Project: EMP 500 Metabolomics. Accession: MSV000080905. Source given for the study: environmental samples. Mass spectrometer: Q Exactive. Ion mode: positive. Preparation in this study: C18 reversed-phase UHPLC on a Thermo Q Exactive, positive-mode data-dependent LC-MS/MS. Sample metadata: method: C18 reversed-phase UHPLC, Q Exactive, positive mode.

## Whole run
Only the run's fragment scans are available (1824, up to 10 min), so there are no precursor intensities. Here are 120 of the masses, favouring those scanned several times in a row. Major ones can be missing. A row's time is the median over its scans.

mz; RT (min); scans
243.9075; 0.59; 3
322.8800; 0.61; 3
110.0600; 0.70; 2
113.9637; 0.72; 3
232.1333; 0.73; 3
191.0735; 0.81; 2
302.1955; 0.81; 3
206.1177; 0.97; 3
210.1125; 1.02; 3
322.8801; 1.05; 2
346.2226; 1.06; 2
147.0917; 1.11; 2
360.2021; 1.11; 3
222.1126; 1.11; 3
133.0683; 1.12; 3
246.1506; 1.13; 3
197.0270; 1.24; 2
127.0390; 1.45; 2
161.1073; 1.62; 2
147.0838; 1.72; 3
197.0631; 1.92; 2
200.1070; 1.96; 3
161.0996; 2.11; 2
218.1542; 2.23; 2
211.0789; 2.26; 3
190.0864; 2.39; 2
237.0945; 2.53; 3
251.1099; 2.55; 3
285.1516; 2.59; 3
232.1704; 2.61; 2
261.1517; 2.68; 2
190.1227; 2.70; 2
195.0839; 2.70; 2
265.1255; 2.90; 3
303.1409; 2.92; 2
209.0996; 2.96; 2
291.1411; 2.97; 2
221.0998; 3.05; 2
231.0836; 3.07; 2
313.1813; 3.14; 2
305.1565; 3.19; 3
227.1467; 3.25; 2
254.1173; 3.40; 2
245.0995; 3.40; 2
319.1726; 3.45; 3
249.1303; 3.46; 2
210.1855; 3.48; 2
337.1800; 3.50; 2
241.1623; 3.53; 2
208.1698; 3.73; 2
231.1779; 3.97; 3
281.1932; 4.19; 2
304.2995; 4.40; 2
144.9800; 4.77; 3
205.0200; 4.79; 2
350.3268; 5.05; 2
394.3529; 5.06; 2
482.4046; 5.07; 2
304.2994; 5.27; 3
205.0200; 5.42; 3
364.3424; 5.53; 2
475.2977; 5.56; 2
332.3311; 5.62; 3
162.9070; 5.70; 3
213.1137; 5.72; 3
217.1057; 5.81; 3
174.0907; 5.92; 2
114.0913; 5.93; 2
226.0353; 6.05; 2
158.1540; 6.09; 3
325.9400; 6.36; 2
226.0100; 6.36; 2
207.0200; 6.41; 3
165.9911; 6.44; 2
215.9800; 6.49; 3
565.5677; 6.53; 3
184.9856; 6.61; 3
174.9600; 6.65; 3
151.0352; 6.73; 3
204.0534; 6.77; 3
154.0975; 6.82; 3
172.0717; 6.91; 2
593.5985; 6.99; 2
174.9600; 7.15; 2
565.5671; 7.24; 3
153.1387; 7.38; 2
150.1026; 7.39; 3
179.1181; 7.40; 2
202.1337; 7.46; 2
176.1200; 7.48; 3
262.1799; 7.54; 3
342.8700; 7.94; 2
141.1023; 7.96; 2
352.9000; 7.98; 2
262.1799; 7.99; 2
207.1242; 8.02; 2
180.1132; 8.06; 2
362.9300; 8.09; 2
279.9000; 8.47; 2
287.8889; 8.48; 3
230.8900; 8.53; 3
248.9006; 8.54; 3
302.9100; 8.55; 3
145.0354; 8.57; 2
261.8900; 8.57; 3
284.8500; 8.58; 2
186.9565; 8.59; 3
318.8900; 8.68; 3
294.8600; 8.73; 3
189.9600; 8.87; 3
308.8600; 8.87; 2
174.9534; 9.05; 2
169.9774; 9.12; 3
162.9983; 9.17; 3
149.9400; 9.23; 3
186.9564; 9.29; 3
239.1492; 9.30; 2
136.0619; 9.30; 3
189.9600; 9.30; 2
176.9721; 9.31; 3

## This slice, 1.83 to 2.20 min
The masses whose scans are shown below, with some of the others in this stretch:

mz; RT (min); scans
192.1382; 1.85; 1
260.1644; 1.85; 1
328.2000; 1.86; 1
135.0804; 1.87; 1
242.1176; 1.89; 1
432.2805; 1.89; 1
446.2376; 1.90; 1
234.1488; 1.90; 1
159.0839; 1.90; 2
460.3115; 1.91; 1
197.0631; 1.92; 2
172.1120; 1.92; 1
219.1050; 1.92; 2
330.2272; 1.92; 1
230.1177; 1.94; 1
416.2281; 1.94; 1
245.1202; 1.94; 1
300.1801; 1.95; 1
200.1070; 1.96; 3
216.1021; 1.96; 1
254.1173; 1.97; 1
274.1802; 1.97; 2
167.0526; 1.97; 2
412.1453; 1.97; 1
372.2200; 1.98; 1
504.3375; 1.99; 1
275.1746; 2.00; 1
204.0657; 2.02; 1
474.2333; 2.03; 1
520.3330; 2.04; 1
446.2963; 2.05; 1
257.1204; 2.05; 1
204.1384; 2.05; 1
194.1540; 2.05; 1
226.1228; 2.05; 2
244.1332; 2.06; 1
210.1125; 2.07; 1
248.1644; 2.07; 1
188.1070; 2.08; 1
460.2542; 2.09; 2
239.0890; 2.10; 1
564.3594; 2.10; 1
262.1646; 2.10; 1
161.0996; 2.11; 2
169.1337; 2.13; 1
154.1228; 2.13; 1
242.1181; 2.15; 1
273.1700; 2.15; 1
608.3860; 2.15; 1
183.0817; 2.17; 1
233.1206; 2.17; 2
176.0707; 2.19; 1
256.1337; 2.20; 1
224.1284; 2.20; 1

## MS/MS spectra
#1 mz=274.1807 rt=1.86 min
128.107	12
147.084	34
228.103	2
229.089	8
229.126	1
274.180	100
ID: Ion formula probably C17H24NO2+. This scan alone may not settle the call.

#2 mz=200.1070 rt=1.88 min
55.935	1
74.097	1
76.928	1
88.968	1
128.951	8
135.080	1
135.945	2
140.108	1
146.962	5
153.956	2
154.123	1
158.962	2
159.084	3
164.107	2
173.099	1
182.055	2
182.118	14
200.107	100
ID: Ion formula probably C13H14NO+.

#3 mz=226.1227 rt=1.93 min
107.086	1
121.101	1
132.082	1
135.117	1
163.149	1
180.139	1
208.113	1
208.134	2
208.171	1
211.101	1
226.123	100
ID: Ion formula probably C15H16NO+. This scan alone may not settle the call.

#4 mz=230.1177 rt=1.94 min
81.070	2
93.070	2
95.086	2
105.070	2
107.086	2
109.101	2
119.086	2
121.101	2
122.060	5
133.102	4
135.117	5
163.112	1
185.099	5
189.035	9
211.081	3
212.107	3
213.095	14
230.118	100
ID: Ion formula probably C14H16NO2+.

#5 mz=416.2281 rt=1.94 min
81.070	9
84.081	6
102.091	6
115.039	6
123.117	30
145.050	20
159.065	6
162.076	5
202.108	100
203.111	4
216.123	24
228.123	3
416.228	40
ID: C20H34NO8+; most likely C20H33NO8 as [M+H]+. No structure assigned. Confidence 0.93.
Peak formulas, by exact mass: 416.228: C20H34NO8+ (precursor); 216.123: C10H18NO4+; 202.108: C9H16NO4+; 162.076: C6H12NO4+; 159.065: C7H11O4+; 145.050: C6H9O4+; 123.117: C9H15+; 115.039: C5H7O3+; 102.091: C5H12NO+; 84.081: C5H10N+; 81.070: C6H9+

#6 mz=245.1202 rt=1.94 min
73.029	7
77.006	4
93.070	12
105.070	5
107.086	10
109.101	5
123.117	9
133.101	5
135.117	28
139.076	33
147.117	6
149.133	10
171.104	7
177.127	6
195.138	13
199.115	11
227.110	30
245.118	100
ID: Precursor loses H2O to 227.110, CH2O2 to 199.115. Fragments with one fitting formula: 149.133 C11H17+, 135.117 C10H15+, 123.117 C9H15+, 109.101 C8H13+, 107.086 C8H11+, 93.070 C7H9+, 73.029 C3H5O2+. No formula scored well. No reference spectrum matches.

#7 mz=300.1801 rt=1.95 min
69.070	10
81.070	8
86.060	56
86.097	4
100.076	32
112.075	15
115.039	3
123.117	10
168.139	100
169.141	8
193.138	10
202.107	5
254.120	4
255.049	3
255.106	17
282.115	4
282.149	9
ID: The ion is C15H26NO5+. Confidence 0.94.
Peak formulas, by exact mass: 202.107: C9H16NO4+ loss of C6H10O; 168.139: C10H18NO+ loss of C5H8O4; 123.117: C9H15+ loss of C6H11NO5; 112.075: C6H10NO+ loss of C9H16O4; 100.076: C5H10NO+; 86.060: C4H8NO+; 81.070: C6H9+; 69.070: C5H9+

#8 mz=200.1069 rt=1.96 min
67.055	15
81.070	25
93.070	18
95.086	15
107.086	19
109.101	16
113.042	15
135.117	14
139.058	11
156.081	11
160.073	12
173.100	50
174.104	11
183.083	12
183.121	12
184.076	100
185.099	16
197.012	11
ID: Fragments with one fitting formula: 156.081 C11H10N+, 135.117 C10H15+, 107.086 C8H11+, 93.070 C7H9+, 81.070 C6H9+, 67.055 C5H7+. No formula scored well. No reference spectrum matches.

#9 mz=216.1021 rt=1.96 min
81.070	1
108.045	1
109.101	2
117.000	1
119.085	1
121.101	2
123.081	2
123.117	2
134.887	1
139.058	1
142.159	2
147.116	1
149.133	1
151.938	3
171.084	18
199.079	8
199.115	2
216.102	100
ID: Ion formula probably C13H14NO2+. This scan alone may not settle the call.

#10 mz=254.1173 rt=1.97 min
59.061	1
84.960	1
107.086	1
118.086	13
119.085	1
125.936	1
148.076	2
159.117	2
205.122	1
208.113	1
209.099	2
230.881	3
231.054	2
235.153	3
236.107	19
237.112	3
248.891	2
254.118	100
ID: The ion is C16H16NO2+.

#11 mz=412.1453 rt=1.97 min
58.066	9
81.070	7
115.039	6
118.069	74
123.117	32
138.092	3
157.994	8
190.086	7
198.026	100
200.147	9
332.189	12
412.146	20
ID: Precursor loses SO3 to 332.189. Fragments with one fitting formula: 123.117 C9H15+, 115.039 C5H7O3+, 81.070 C6H9+, 58.066 C3H8N+. No formula scored well. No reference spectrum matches.

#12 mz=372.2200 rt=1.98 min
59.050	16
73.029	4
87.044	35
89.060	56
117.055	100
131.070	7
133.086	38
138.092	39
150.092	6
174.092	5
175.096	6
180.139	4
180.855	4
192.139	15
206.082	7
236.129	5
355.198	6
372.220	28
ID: The ion is C15H34NO9+. Confidence 1.00.
Peak formulas, by exact mass: 372.220: C15H34NO9+ (precursor); 355.198: C15H31O9+ loss of NH3; 192.139: C12H18NO+; 180.139: C11H18NO+; 175.096: C8H15O4+; 174.092: C11H12NO+; 150.092: C9H12NO+; 133.086: C6H13O3+; 131.070: C6H11O3+; 117.055: C5H9O3+; 89.060: C4H9O2+; 87.044: C4H7O2+; 59.050: C3H7O+

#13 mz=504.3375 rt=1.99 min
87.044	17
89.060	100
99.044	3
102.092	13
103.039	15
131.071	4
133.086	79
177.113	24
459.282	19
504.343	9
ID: Tentatively CCOCCOCCOCCOCCOCCOCCOCCOCCOCCOCCO (C22H46O11, [M+NH4]+). Confidence 0.62.
Peak formulas, by exact mass: 504.343: C22H50NO11+ (precursor); 459.282: C20H43O11+ loss of C2H7N; 177.113: C8H17O4+; 133.086: C6H13O3+; 103.039: C4H7O3+; 89.060: C4H9O2+; 87.044: C4H7O2+
Ranked candidates for C22H46O11 [M+NH4]+: 0.62 CCOCCOCCOCCOCCOCCOCCOCCOCCOCCOCCO; 0.03 OCCOCCOCCOCCOCCCCOCCOCCOCCOCCOCCO; 0.35 something else

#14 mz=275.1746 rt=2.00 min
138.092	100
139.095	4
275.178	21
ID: Possibly a dimer of the ion at 138.092. Candidate ion formulas, none certain: C16H23N2O2+, score 0.70. Top candidate: [M+H]+ of C16H22N2O2. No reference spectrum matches.

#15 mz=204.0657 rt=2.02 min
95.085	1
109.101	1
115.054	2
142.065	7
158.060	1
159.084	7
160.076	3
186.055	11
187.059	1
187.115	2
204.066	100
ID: C11H10NO3+; most likely C11H9NO3 as [M+H]+. No structure assigned. Confidence 0.98.
Peak formulas, by exact mass: 204.066: C11H10NO3+ (precursor); 186.055: C11H8NO2+ loss of H2O; 160.076: C10H10NO+ loss of CO2; 158.060: C10H8NO+ loss of CH2O2; 142.065: C10H8N+ loss of CH2O3; 115.054: C9H7+ loss of C2H3NO3

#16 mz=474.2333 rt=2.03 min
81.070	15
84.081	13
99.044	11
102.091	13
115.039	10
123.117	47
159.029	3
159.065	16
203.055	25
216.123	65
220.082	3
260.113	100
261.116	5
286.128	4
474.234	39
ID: Ion formula probably C22H36NO10+. Confidence 0.70.
Peak formulas, by exact mass: 474.234: C22H36NO10+ (precursor); 286.128: C13H20NO6+ loss of C9H16O4; 260.113: C11H18NO6+; 216.123: C10H18NO4+; 203.055: C8H11O6+; 159.065: C7H11O4+; 123.117: C9H15+; 115.039: C5H7O3+; 102.091: C5H12NO+; 99.044: C5H7O2+; 84.081: C5H10N+; 81.070: C6H9+

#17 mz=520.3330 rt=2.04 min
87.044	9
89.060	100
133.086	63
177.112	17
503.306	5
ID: undecaethylene glycol, C22H46O12, [M+NH4]+, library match (level 2). SMILES OCCOCCOCCOCCOCCOCCOCCOCCOCCOCCOCCO.
Peak formulas, by exact mass: 503.306: C22H47O12+ loss of NH3; 177.112: C8H17O4+ (piece *CCOCCOCCOCCO); 133.086: C6H13O3+ (piece *CCOCCOCCO); 89.060: C4H9O2+ (piece *CCOCCO); 87.044: C4H7O2+

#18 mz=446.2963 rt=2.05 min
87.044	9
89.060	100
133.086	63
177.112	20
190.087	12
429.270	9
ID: C19H44NO10+; most likely C19H40O10 as [M+NH4]+. No structure assigned. Confidence 0.98. Likely class: Organooxygen compounds.
Peak formulas, by exact mass: 429.270: C19H41O10+ loss of NH3; 190.087: C11H12NO2+; 177.112: C8H17O4+; 133.086: C6H13O3+; 89.060: C4H9O2+; 87.044: C4H7O2+
Ranked candidates for C19H40O10 [M+NH4]+: 0.27 CC(O)COCCOCCOCCOCCOCCOCCOCCOCCO; 0.09 CC(CO)OCCOCCOCCOCCOCCOCCOCCOCCO (in silico); 0.07 nonaethylene glycol monomethyl ether, COCCOCCOCCOCCOCCOCCOCCOCCOCCO; 0.04 OCCCOCCOCCOCCOCCOCCOCCOCCOCCO (in silico); 0.53 something else

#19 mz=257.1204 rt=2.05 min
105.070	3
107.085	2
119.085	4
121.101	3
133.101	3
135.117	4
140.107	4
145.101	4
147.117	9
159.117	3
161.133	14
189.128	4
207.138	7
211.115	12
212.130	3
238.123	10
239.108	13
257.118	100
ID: Precursor loses CH2O2 to 211.115. Fragments with one fitting formula: 161.133 C12H17+, 147.117 C11H15+, 135.117 C10H15+, 133.101 C10H13+, 121.101 C9H13+, 119.085 C9H11+, 107.085 C8H11+, 105.070 C8H9+. No formula scored well. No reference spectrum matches.

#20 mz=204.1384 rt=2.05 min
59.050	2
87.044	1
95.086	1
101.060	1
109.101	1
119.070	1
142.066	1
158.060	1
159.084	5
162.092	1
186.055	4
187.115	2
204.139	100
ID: Ion formula probably C13H18NO+.

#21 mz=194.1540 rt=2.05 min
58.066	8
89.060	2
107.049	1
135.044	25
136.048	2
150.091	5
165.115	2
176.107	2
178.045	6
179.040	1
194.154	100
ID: Ion formula probably C12H20NO+. This scan alone may not settle the call.

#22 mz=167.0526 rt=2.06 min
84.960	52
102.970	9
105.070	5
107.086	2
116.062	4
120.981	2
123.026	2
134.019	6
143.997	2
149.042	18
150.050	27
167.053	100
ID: The ion is C9H11OS+. This scan alone may not settle the call.

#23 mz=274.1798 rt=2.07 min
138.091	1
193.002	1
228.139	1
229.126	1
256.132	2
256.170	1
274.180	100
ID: Ion formula probably C17H24NO2+.

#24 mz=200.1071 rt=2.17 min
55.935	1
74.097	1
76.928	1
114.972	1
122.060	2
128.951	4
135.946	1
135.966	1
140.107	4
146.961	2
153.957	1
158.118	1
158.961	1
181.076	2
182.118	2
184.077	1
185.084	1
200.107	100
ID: Ion formula probably C13H14NO+.

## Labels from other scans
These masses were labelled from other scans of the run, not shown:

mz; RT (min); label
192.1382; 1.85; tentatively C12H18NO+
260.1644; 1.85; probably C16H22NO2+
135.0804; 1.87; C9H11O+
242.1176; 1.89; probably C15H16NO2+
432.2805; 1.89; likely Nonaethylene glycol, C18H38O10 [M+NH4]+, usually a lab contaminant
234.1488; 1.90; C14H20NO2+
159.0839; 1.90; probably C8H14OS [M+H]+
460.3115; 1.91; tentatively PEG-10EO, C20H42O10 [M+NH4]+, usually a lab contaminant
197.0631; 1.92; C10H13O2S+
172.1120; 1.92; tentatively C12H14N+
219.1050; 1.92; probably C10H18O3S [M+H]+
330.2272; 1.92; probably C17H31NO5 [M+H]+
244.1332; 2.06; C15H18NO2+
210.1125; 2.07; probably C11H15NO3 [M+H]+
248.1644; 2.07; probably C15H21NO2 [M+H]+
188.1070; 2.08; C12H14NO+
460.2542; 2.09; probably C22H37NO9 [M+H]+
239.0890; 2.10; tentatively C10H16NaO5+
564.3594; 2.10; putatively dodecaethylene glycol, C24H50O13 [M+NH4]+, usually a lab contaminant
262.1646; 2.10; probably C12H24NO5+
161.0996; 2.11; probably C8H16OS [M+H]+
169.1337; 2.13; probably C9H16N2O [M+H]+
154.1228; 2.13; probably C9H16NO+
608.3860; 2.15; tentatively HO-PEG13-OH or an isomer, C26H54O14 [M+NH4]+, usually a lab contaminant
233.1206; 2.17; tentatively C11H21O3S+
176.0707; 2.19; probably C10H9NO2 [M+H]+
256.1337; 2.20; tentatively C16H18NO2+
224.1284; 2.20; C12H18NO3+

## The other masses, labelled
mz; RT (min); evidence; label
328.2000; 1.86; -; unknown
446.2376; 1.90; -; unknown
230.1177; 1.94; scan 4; tentatively C14H16NO2+
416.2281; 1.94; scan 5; probably C20H33NO8 [M+H]+
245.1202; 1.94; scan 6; unknown
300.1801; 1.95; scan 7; C15H26NO5+
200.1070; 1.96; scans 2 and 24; tentatively C13H14NO+
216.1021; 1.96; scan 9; tentatively C13H14NO2+
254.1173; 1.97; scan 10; probably C16H16NO2+
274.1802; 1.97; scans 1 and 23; tentatively C17H24NO2+
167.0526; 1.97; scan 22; probably C9H11OS+
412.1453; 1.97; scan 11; unknown
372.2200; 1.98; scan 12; C15H34NO9+
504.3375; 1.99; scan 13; tentatively CCOCCOCCOCCOCCOCCOCCOCCOCCOCCOCCO, C22H46O11 [M+NH4]+, usually a lab contaminant
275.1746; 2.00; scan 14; unknown
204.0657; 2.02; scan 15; probably C11H9NO3 [M+H]+
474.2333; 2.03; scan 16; tentatively C22H36NO10+
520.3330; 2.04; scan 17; putatively undecaethylene glycol, C22H46O12 [M+NH4]+, usually a lab contaminant
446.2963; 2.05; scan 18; probably C19H40O10 [M+NH4]+
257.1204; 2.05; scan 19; unknown
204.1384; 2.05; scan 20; tentatively C13H18NO+
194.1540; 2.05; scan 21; tentatively C12H20NO+
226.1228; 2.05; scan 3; tentatively C15H16NO+
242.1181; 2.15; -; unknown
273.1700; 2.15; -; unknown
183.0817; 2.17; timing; probably [M+Na]+ of the molecule that gives 161.0996 (C8H16OS)

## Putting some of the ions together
- At 2.11 min, 2 masses probably come from one molecule, C8H16OS: 161.0996 [M+H]+ and 183.0817 [M+Na]+.